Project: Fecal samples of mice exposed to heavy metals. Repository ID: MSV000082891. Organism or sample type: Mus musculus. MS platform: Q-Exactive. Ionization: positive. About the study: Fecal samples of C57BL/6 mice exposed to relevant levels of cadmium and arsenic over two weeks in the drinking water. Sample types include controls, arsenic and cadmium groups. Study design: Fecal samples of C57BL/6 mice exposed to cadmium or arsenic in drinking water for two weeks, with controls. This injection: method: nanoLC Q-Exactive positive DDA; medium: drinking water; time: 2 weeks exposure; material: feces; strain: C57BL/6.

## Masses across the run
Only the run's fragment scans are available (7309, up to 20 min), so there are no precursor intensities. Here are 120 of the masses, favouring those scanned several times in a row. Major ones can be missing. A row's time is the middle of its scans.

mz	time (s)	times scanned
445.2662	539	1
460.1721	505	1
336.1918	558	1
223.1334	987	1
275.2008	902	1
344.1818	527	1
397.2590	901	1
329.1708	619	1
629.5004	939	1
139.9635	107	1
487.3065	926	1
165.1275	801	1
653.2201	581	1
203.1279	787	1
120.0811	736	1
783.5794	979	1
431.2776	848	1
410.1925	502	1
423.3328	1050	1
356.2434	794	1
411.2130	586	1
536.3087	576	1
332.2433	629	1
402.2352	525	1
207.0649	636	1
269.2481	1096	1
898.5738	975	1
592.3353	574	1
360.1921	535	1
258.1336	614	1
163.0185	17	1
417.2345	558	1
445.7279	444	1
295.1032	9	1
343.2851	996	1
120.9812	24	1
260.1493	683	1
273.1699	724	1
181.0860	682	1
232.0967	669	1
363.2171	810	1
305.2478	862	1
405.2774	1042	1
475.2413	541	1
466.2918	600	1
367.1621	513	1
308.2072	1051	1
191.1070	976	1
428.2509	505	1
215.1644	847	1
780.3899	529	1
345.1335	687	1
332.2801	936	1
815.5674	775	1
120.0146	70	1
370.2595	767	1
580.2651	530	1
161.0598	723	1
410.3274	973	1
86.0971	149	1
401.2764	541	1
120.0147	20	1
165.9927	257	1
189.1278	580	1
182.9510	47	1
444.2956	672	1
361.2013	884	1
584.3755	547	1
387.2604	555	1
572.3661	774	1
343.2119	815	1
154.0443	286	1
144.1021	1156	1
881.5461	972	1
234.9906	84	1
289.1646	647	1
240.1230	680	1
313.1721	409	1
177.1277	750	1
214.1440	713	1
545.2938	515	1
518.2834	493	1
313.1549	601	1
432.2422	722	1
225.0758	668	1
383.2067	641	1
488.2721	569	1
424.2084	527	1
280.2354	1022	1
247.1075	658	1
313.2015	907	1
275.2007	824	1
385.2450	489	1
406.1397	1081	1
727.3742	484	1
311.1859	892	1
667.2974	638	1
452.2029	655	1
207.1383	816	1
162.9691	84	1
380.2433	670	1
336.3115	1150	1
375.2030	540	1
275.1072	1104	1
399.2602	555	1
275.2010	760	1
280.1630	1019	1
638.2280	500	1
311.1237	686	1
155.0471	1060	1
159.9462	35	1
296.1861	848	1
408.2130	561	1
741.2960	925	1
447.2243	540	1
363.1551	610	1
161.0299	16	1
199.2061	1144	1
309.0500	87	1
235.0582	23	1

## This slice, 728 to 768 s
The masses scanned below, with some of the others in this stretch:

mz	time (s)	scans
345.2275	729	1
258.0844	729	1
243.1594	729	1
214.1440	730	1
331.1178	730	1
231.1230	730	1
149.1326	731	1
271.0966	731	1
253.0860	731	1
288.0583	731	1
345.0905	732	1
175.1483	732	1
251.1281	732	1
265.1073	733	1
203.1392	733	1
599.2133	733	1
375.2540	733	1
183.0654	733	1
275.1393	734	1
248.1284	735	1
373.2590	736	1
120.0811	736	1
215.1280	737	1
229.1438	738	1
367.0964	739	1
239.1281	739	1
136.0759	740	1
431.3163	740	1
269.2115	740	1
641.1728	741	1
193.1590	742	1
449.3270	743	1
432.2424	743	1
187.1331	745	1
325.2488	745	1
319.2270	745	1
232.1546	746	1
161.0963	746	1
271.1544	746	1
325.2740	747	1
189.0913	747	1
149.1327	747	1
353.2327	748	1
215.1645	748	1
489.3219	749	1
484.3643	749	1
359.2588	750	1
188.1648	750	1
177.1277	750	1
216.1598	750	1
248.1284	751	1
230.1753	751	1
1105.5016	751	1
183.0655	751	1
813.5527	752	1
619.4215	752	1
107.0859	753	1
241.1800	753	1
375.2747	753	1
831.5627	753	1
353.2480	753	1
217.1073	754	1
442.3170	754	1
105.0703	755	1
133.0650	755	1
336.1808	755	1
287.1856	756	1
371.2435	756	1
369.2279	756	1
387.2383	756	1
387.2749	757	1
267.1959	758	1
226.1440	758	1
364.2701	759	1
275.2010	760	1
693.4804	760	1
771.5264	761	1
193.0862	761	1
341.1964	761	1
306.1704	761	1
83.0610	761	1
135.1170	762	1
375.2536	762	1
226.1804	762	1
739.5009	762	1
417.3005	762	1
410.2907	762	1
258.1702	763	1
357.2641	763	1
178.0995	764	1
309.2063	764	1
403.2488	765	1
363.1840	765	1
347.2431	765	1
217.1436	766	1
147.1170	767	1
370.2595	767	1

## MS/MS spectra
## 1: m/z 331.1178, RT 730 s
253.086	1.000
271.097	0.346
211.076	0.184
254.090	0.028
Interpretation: Likely formula C18H18O6 ([M+H]+, ion C18H19O6+).
Fragment ions:
  271.097 = C16H15O4+
  253.086 = C16H13O3+
  211.076 = C14H11O2+

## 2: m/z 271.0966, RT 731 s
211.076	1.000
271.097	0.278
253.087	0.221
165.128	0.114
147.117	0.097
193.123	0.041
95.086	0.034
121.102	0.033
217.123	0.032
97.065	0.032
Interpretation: Tentative composition C16H15O4+.
Fragment ions:
  271.097 = C16H15O4+ precursor
  253.087 = C16H13O3+
  211.076 = C14H11O2+

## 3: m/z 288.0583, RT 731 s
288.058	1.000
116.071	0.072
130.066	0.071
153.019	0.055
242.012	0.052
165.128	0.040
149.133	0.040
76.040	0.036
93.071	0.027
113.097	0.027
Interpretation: By mass alone: 76.040 C2H6NO2+.

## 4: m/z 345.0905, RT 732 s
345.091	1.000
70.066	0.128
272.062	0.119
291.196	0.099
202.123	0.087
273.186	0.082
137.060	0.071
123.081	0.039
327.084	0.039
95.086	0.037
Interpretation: By mass alone: 123.081 C8H11O+, 95.086 C7H11+, 70.066 C4H8N+.

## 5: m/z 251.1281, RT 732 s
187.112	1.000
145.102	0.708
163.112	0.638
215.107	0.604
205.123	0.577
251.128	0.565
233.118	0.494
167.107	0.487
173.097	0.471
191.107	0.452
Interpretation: The ion is C14H19O4+.
Fragment ions:
  251.128 = C14H19O4+ precursor
  233.118 = C14H17O3+
  215.107 = C14H15O2+
  205.123 = C13H17O2+
  191.107 = C12H15O2+
  187.112 = C13H15O+
  173.097 = C12H13O+
  167.107 = C10H15O2+
  163.112 = C11H15O+
  145.102 = C11H13+

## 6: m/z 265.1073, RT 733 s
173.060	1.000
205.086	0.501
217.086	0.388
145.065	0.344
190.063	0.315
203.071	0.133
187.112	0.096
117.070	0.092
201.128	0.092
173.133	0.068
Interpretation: The ion is C14H17O5+.
Fragment ions:
  217.086 = C13H13O3+
  205.086 = C12H13O3+
  203.071 = C12H11O3+
  190.063 = C11H10O3+•
  187.112 = C13H15O+
  173.060 = C11H9O2+
  145.065 = C10H9O+
  117.070 = C9H9+

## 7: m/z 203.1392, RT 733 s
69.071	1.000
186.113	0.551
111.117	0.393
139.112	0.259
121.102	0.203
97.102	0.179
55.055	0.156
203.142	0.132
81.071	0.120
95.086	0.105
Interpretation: The ion is C9H19N2O3+.
Fragment ions:
  203.142 = C9H19N2O3+ precursor
  186.113 = C9H16NO3+
  111.117 = C8H15+
  97.102 = C7H13+
  95.086 = C7H11+
  81.071 = C6H9+
  69.071 = C5H9+
  55.055 = C4H7+

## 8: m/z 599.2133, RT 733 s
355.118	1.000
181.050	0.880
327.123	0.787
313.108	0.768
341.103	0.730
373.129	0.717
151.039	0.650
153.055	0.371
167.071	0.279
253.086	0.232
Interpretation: Tentative composition C31H35O12+.
Fragment ions:
  373.129 = C20H21O7+
  355.118 = C20H19O6+
  341.103 = C19H17O6+
  327.123 = C19H19O5+
  313.108 = C18H17O5+
  253.086 = C16H13O3+
  181.050 = C9H9O4+
  167.071 = C9H11O3+
  153.055 = C8H9O3+
  151.039 = C8H7O3+

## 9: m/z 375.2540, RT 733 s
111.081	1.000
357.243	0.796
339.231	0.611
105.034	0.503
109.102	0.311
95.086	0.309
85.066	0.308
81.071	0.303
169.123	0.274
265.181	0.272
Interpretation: The ion is C23H35O4+.
Fragment ions:
  357.243 = C23H33O3+
  265.181 = C16H25O3+
  169.123 = C10H17O2+
  111.081 = C7H11O+
  109.102 = C8H13+
  105.034 = C7H5O+
  95.086 = C7H11+
  85.066 = C5H9O+
  81.071 = C6H9+

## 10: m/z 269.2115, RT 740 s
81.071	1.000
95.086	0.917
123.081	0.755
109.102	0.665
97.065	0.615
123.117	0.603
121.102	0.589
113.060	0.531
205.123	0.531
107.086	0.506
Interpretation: The ion is C16H29O3+. A better scan would help confirm this.
Fragment ions:
  123.117 = C9H15+
  123.081 = C8H11O+
  121.102 = C9H13+
  113.060 = C6H9O2+
  109.102 = C8H13+
  107.086 = C8H11+
  97.065 = C6H9O+
  95.086 = C7H11+
  81.071 = C6H9+

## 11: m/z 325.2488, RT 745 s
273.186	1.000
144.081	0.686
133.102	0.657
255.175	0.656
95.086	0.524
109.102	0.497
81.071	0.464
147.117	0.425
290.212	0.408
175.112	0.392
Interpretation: Tentative composition C18H33N2O3+. This spectrum alone may not be enough to confirm it.
Fragment ions:
  290.212 = C18H28NO2+
  175.112 = C12H15O+
  147.117 = C11H15+
  144.081 = C10H10N+
  133.102 = C10H13+
  109.102 = C8H13+
  95.086 = C7H11+
  81.071 = C6H9+

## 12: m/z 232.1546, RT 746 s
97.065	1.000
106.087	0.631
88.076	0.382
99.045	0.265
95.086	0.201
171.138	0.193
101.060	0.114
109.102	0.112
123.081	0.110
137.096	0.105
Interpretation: The ion is C11H22NO4+.
Fragment ions:
  171.138 = C10H19O2+
  137.096 = C9H13O+
  123.081 = C8H11O+
  109.102 = C8H13+
  101.060 = C5H9O2+
  99.045 = C5H7O2+
  97.065 = C6H9O+
  95.086 = C7H11+

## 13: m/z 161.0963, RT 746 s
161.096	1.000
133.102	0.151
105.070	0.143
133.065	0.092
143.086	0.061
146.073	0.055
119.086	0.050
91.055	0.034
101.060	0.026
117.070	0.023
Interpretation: The ion is C11H13O+.
Fragment ions:
  161.096 = C11H13O+ precursor
  146.073 = C10H10O+•
  143.086 = C11H11+
  133.102 = C10H13+
  133.065 = C9H9O+
  119.086 = C9H11+
  117.070 = C9H9+
  105.070 = C8H9+
  91.055 = C7H7+

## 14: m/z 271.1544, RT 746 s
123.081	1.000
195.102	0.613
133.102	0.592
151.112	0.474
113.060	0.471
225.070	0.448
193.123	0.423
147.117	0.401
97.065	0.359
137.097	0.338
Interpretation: The ion is C14H23O5+.
Fragment ions:
  195.102 = C11H15O3+
  193.123 = C12H17O2+
  151.112 = C10H15O+
  147.117 = C11H15+
  137.097 = C9H13O+
  133.102 = C10H13+
  123.081 = C8H11O+
  113.060 = C6H9O2+
  97.065 = C6H9O+

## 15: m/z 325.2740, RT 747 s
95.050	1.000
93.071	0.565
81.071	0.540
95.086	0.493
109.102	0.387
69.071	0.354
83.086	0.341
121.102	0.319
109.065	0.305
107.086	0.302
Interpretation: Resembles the [M+H]+ spectrum of Chaulmoogric Acid (O=C(O)CCCCCCCCCCCCC1C=CCC1, m/z 281.2475); the precursor differs by +C2H4O. (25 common, 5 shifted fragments) Likely C20H36O3, observed as [M+H]+. Treat the relationship as a lead only.
Fragment ions:
  121.102 = C9H13+
  109.102 = C8H13+
  109.065 = C7H9O+
  107.086 = C8H11+
  95.086 = C7H11+
  95.050 = C6H7O+
  93.071 = C7H9+
  83.086 = C6H11+
  81.071 = C6H9+
  69.071 = C5H9+

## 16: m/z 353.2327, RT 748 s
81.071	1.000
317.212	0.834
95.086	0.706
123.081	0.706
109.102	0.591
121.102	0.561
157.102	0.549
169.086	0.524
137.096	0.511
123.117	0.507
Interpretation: Likely formula C20H32O5 ([M+H]+, ion C20H33O5+).
Fragment ions:
  317.212 = C20H29O3+
  169.086 = C9H13O3+
  157.102 = C12H13+
  137.096 = C9H13O+
  123.117 = C9H15+
  123.081 = C8H11O+
  121.102 = C9H13+
  109.102 = C8H13+
  95.086 = C7H11+
  81.071 = C6H9+

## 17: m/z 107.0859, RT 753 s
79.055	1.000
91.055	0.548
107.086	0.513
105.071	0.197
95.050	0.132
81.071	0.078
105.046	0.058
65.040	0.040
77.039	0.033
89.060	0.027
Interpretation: Tentative composition C8H11+.
Fragment ions:
  107.086 = C8H11+ precursor
  91.055 = C7H7+
  81.071 = C6H9+
  79.055 = C6H7+
  65.040 = C5H5+

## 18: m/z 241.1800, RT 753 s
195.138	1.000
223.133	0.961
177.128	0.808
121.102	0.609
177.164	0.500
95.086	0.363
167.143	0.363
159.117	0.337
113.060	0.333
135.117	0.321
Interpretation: Likely formula C14H24O3 ([M+H]+, ion C14H25O3+).
Fragment ions:
  195.138 = C12H19O2+
  177.164 = C13H21+
  177.128 = C12H17O+
  167.143 = C11H19O+
  159.117 = C12H15+
  135.117 = C10H15+
  121.102 = C9H13+
  113.060 = C6H9O2+
  95.086 = C7H11+
Ranked candidates for C14H24O3 [M+H]+:
  oxacyclopentadecane-2,11-dione, O=C1CCCCCCCCC(=O)OCCCC1 (5%)
  oxacyclopentadecane-2,5-dione, O=C1CCCCCCCCCCOC(=O)CC1 (4%)
  oxacyclopentadecane-2,13-dione, O=C1CCCCCCCCCCC(=O)OCC1 (4%)
  not listed (87%)

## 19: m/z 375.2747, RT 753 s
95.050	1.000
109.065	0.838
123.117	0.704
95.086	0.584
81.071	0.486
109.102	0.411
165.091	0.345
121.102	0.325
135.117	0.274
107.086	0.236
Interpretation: Likely formula C20H38O6 ([M+H]+, ion C20H39O6+).
Fragment ions:
  165.091 = C10H13O2+
  135.117 = C10H15+
  123.117 = C9H15+
  121.102 = C9H13+
  109.102 = C8H13+
  109.065 = C7H9O+
  107.086 = C8H11+
  95.086 = C7H11+
  95.050 = C6H7O+
  81.071 = C6H9+

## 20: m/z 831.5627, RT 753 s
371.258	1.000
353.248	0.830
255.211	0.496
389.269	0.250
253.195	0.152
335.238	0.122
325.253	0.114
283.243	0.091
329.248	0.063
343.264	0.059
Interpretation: Tentative composition C48H79O11+. Another ion of the same compound would help confirm this.
Fragment ions:
  389.269 = C24H37O4+
  371.258 = C24H35O3+
  353.248 = C24H33O2+
  343.264 = C23H35O2+
  335.238 = C24H31O+
  329.248 = C22H33O2+
  325.253 = C23H33O+
  283.243 = C21H31+
  255.211 = C19H27+
  253.195 = C19H25+

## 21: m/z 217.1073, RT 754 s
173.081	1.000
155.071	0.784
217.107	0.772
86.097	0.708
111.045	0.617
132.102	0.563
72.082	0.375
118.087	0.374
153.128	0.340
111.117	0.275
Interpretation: By mass alone: 111.117 C8H15+, 111.045 C6H7O2+, 86.097 C5H12N+, 72.082 C4H10N+. Candidate ion formulas, none certain: C9H14N4NaO+, score 0.16.

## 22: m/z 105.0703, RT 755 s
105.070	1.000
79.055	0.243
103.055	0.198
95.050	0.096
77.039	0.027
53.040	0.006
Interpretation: The ion is C8H9+.

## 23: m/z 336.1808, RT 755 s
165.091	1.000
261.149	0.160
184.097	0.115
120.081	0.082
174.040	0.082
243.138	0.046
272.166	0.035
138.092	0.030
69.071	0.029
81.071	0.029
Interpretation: [M+H]+ of C18H25NO5; a weak lead is alpha-CEHC glycine, Cc1c(C)c2c(c(C)c1O)CCC(C)(CCC(=O)NCC(=O)O)O2 or something close to it.
Fragment ions:
  261.149 = C16H21O3+
  243.138 = C16H19O2+
  184.097 = C9H14NO3+
  174.040 = C6H8NO5+
  165.091 = C10H13O2+
  120.081 = C8H10N+
Ranked candidates for C18H25NO5 [M+H]+:
  alpha-CEHC glycine, Cc1c(C)c2c(c(C)c1O)CCC(C)(CCC(=O)NCC(=O)O)O2 (28%)
  not listed (72%)

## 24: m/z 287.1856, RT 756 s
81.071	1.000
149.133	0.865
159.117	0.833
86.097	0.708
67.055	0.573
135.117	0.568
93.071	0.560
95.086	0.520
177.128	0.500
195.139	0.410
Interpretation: By mass alone: 149.133 C11H17+, 135.117 C10H15+, 95.086 C7H11+, 93.071 C7H9+, 86.097 C5H12N+, 81.071 C6H9+, 67.055 C5H7+.

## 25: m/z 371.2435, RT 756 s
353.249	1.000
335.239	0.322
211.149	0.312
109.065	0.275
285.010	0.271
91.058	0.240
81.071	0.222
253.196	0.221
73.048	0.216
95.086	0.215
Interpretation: The ion is C20H35O6+. Another ion of the same compound would help confirm this.
Fragment ions:
  253.196 = C19H25+
  109.065 = C7H9O+
  95.086 = C7H11+
  81.071 = C6H9+

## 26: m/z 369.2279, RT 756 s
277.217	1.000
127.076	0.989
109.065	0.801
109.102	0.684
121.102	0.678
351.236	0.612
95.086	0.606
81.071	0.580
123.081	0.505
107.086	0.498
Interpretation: Likely formula C20H32O6 ([M+H]+, ion C20H33O6+).
Fragment ions:
  277.217 = C18H29O2+
  127.076 = C7H11O2+
  123.081 = C8H11O+
  121.102 = C9H13+
  109.102 = C8H13+
  109.065 = C7H9O+
  107.086 = C8H11+
  95.086 = C7H11+
  81.071 = C6H9+

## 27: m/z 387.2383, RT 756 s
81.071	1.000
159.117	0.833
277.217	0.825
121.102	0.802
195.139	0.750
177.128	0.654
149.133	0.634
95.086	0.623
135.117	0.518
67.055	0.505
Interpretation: By mass alone: 159.117 C12H15+, 149.133 C11H17+, 135.117 C10H15+, 121.102 C9H13+, 95.086 C7H11+, 81.071 C6H9+, 67.055 C5H7+.

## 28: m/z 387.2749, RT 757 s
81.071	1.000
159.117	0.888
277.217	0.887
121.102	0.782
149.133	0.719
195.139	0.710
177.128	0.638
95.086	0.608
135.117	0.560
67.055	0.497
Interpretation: By mass alone: 159.117 C12H15+, 149.133 C11H17+, 135.117 C10H15+, 121.102 C9H13+, 95.086 C7H11+, 81.071 C6H9+, 67.055 C5H7+.

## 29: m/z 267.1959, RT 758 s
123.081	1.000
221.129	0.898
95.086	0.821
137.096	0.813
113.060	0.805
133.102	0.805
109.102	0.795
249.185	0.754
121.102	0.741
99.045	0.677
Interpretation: Likely formula C16H26O3 ([M+H]+, ion C16H27O3+).
Fragment ions:
  249.185 = C16H25O2+
  137.096 = C9H13O+
  133.102 = C10H13+
  123.081 = C8H11O+
  121.102 = C9H13+
  113.060 = C6H9O2+
  109.102 = C8H13+
  99.045 = C5H7O2+
  95.086 = C7H11+

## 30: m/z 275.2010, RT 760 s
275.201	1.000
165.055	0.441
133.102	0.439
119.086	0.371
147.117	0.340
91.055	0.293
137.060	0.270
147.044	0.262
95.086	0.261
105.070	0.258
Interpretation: The ion is C18H27O2+.
Fragment ions:
  275.201 = C18H27O2+ precursor
  147.117 = C11H15+
  147.044 = C9H7O2+
  137.060 = C8H9O2+
  133.102 = C10H13+
  119.086 = C9H11+
  105.070 = C8H9+
  95.086 = C7H11+
  91.055 = C7H7+

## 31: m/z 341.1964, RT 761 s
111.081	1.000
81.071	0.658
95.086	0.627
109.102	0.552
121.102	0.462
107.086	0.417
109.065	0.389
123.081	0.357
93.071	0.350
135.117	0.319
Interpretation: Likely formula C18H28O6 ([M+H]+, ion C18H29O6+).
Fragment ions:
  135.117 = C10H15+
  123.081 = C8H11O+
  121.102 = C9H13+
  111.081 = C7H11O+
  109.102 = C8H13+
  109.065 = C7H9O+
  107.086 = C8H11+
  95.086 = C7H11+
  93.071 = C7H9+
  81.071 = C6H9+

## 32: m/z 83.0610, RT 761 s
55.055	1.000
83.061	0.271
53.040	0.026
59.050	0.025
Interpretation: Likely formula C4H6N2 ([M+H]+, ion C4H7N2+).

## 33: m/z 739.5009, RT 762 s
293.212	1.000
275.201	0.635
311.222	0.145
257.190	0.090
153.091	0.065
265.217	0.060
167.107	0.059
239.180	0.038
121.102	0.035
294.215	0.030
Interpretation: Candidate ion formulas, none certain: C41H71O11+, score 0.71. The first would be C41H70O11 as [M+H]+. Under C41H71O11+: fragment formulas: 311.222 C18H31O4+, 293.212 C18H29O3+, 275.201 C18H27O2+, 265.217 C17H29O2+, 257.190 C18H25O+, 167.107 C10H15O2+, 153.091 C9H13O2+.

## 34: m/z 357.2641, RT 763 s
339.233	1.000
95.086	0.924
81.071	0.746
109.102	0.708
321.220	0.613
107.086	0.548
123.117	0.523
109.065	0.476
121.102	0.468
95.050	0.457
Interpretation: The ion is C20H37O5+. Another ion of the same compound would help confirm this.
Fragment ions:
  123.117 = C9H15+
  121.102 = C9H13+
  109.102 = C8H13+
  109.065 = C7H9O+
  107.086 = C8H11+
  95.086 = C7H11+
  95.050 = C6H7O+
  81.071 = C6H9+

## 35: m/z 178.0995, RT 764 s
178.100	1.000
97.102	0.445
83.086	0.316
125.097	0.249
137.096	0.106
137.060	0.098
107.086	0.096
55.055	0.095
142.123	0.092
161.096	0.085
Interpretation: Likely formula C8H16ClNO ([M+H]+, ion C8H17ClNO+).
Fragment ions:
  178.100 = C8H17ClNO+ precursor
  142.123 = C8H16NO+
  97.102 = C7H13+
  83.086 = C6H11+
  55.055 = C4H7+
Ranked candidates for C8H16ClNO [M+H]+:
  8-chlorooctanamide, NC(=O)CCCCCCCCl (33%)
  3-chlorooctanamide, CCCCCC(Cl)CC(N)=O (6%)
  not listed (61%)

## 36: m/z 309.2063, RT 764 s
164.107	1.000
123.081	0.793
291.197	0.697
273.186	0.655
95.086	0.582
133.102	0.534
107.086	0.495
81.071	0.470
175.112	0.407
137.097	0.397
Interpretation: The ion is C18H29O4+.
Fragment ions:
  291.197 = C18H27O3+
  273.186 = C18H25O2+
  175.112 = C12H15O+
  137.097 = C9H13O+
  133.102 = C10H13+
  123.081 = C8H11O+
  107.086 = C8H11+
  95.086 = C7H11+
  81.071 = C6H9+

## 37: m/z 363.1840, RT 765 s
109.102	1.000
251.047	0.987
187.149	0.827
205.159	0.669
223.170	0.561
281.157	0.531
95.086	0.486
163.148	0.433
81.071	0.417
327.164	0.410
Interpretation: Precursor loses 2 H2O to 327.164. By mass alone: 163.148 C12H19+, 109.102 C8H13+, 95.086 C7H11+, 81.071 C6H9+.

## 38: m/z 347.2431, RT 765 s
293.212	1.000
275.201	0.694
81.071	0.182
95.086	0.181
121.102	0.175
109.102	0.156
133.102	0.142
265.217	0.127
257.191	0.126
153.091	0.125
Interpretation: Likely formula C18H34O6 ([M+H]+, ion C18H35O6+). Likely class: Fatty Acyls.
Fragment ions:
  293.212 = C18H29O3+
  275.201 = C18H27O2+
  265.217 = C17H29O2+
  257.191 = C18H25O+
  153.091 = C9H13O2+
  133.102 = C10H13+
  121.102 = C9H13+
  109.102 = C8H13+
  95.086 = C7H11+
  81.071 = C6H9+

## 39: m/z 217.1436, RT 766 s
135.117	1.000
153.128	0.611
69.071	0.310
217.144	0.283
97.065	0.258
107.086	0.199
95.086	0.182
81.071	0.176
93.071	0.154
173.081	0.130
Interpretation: [M+H]+ of C11H20O4; best candidate, uncertain: Undecanedioic acid, O=C(O)CCCCCCCCCC(=O)O.
Fragment ions:
  217.144 = C11H21O4+ precursor
  173.081 = C8H13O4+
  153.128 = C10H17O+
  135.117 = C10H15+
  107.086 = C8H11+
  97.065 = C6H9O+
  95.086 = C7H11+
  93.071 = C7H9+
  81.071 = C6H9+
  69.071 = C5H9+
Ranked candidates for C11H20O4 [M+H]+:
  Undecanedioic acid, O=C(O)CCCCCCCCCC(=O)O (65%)
  not listed (35%)

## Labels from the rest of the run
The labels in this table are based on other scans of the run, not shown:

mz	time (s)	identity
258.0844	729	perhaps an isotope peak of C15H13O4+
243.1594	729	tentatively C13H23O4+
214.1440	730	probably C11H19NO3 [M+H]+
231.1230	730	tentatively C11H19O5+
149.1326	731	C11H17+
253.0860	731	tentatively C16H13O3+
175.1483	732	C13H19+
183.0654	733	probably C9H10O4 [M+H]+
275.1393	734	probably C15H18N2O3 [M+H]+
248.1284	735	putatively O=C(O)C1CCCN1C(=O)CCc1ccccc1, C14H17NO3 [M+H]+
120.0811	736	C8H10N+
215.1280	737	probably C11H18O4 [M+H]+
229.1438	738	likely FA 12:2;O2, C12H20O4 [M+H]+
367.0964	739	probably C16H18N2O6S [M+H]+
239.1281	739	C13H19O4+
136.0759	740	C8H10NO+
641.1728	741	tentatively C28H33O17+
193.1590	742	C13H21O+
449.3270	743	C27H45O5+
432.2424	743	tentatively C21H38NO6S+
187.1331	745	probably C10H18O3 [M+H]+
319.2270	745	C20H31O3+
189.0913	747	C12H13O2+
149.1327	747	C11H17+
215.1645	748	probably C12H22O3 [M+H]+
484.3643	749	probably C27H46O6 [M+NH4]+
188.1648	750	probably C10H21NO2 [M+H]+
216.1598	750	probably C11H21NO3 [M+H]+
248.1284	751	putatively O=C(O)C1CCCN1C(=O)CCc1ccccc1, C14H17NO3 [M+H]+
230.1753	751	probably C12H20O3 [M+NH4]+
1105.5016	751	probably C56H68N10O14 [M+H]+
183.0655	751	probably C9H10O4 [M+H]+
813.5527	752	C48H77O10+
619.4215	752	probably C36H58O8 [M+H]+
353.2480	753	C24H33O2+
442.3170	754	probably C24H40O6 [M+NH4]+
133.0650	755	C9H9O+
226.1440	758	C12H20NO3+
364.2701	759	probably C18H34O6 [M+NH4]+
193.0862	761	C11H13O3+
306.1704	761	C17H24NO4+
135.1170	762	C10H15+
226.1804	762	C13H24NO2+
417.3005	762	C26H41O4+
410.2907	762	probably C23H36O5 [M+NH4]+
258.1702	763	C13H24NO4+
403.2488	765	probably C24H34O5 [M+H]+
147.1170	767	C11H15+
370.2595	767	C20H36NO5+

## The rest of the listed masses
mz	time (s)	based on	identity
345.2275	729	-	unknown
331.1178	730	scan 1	probably C18H18O6 [M+H]+
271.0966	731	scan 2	tentatively C16H15O4+
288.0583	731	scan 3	unknown
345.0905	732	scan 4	unknown
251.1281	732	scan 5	C14H19O4+
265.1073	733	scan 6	C14H17O5+
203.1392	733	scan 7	C9H19N2O3+
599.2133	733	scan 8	tentatively C31H35O12+
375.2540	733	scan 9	C23H35O4+
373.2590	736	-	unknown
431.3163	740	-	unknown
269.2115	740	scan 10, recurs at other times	probably C16H29O3+ (perhaps background, or a peak's tail)
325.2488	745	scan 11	tentatively C18H33N2O3+
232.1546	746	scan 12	C11H22NO4+
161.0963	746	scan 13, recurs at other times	C11H13O+ (perhaps background, or a peak's tail)
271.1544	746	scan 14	C14H23O5+
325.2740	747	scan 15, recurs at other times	probably C20H36O3 [M+H]+ (perhaps background, or a peak's tail)
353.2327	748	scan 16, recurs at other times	probably C20H32O5 [M+H]+ (perhaps background, or a peak's tail)
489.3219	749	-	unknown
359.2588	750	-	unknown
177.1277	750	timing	probably [M+H-2H2O]+ of the molecule that gives 230.1753 (C12H20O3)
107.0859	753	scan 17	tentatively C8H11+
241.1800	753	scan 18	probably C14H24O3 [M+H]+
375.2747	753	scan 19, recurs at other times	probably C20H38O6 [M+H]+ (perhaps background, or a peak's tail)
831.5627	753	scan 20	tentatively C48H79O11+
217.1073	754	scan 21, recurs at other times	unknown (perhaps background, or a peak's tail)
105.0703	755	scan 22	probably C8H9+
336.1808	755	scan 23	tentatively alpha-CEHC glycine or an isomer, C18H25NO5 [M+H]+
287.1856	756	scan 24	unknown
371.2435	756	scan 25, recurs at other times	probably C20H35O6+ (perhaps background, or a peak's tail)
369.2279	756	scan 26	probably C20H32O6 [M+H]+
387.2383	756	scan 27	unknown
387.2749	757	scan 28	unknown
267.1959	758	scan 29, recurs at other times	probably C16H26O3 [M+H]+ (perhaps background, or a peak's tail)
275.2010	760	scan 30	C18H27O2+
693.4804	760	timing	probably [2M+H]+ of the molecule that gives 364.2701 (C18H34O6)
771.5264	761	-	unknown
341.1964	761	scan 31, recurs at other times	probably C18H28O6 [M+H]+ (perhaps background, or a peak's tail)
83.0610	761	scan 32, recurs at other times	probably C4H6N2 [M+H]+ (perhaps background, or a peak's tail)
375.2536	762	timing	probably [M+H-H2O]+ of the molecule that gives 410.2907 (C23H36O5)
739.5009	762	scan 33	unknown
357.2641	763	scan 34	probably C20H37O5+
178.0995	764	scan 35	probably C8H16ClNO [M+H]+
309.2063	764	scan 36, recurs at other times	C18H29O4+ (perhaps background, or a peak's tail)
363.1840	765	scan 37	unknown
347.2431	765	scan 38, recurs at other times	probably C18H34O6 [M+H]+ (perhaps background, or a peak's tail)
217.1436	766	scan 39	tentatively Undecanedioic acid, C11H20O4 [M+H]+

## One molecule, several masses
- At 751 s, 2 masses probably come from one molecule, C12H20O3: 230.1753 [M+NH4]+ and 177.1277 [M+H-2H2O]+.
- At 759 s, 2 masses probably come from one molecule, C18H34O6: 364.2701 [M+NH4]+ and 693.4804 [2M+H]+.
- At 762 s, 2 masses probably come from one molecule, C23H36O5: 410.2907 [M+NH4]+ and 375.2536 [M+H-H2O]+.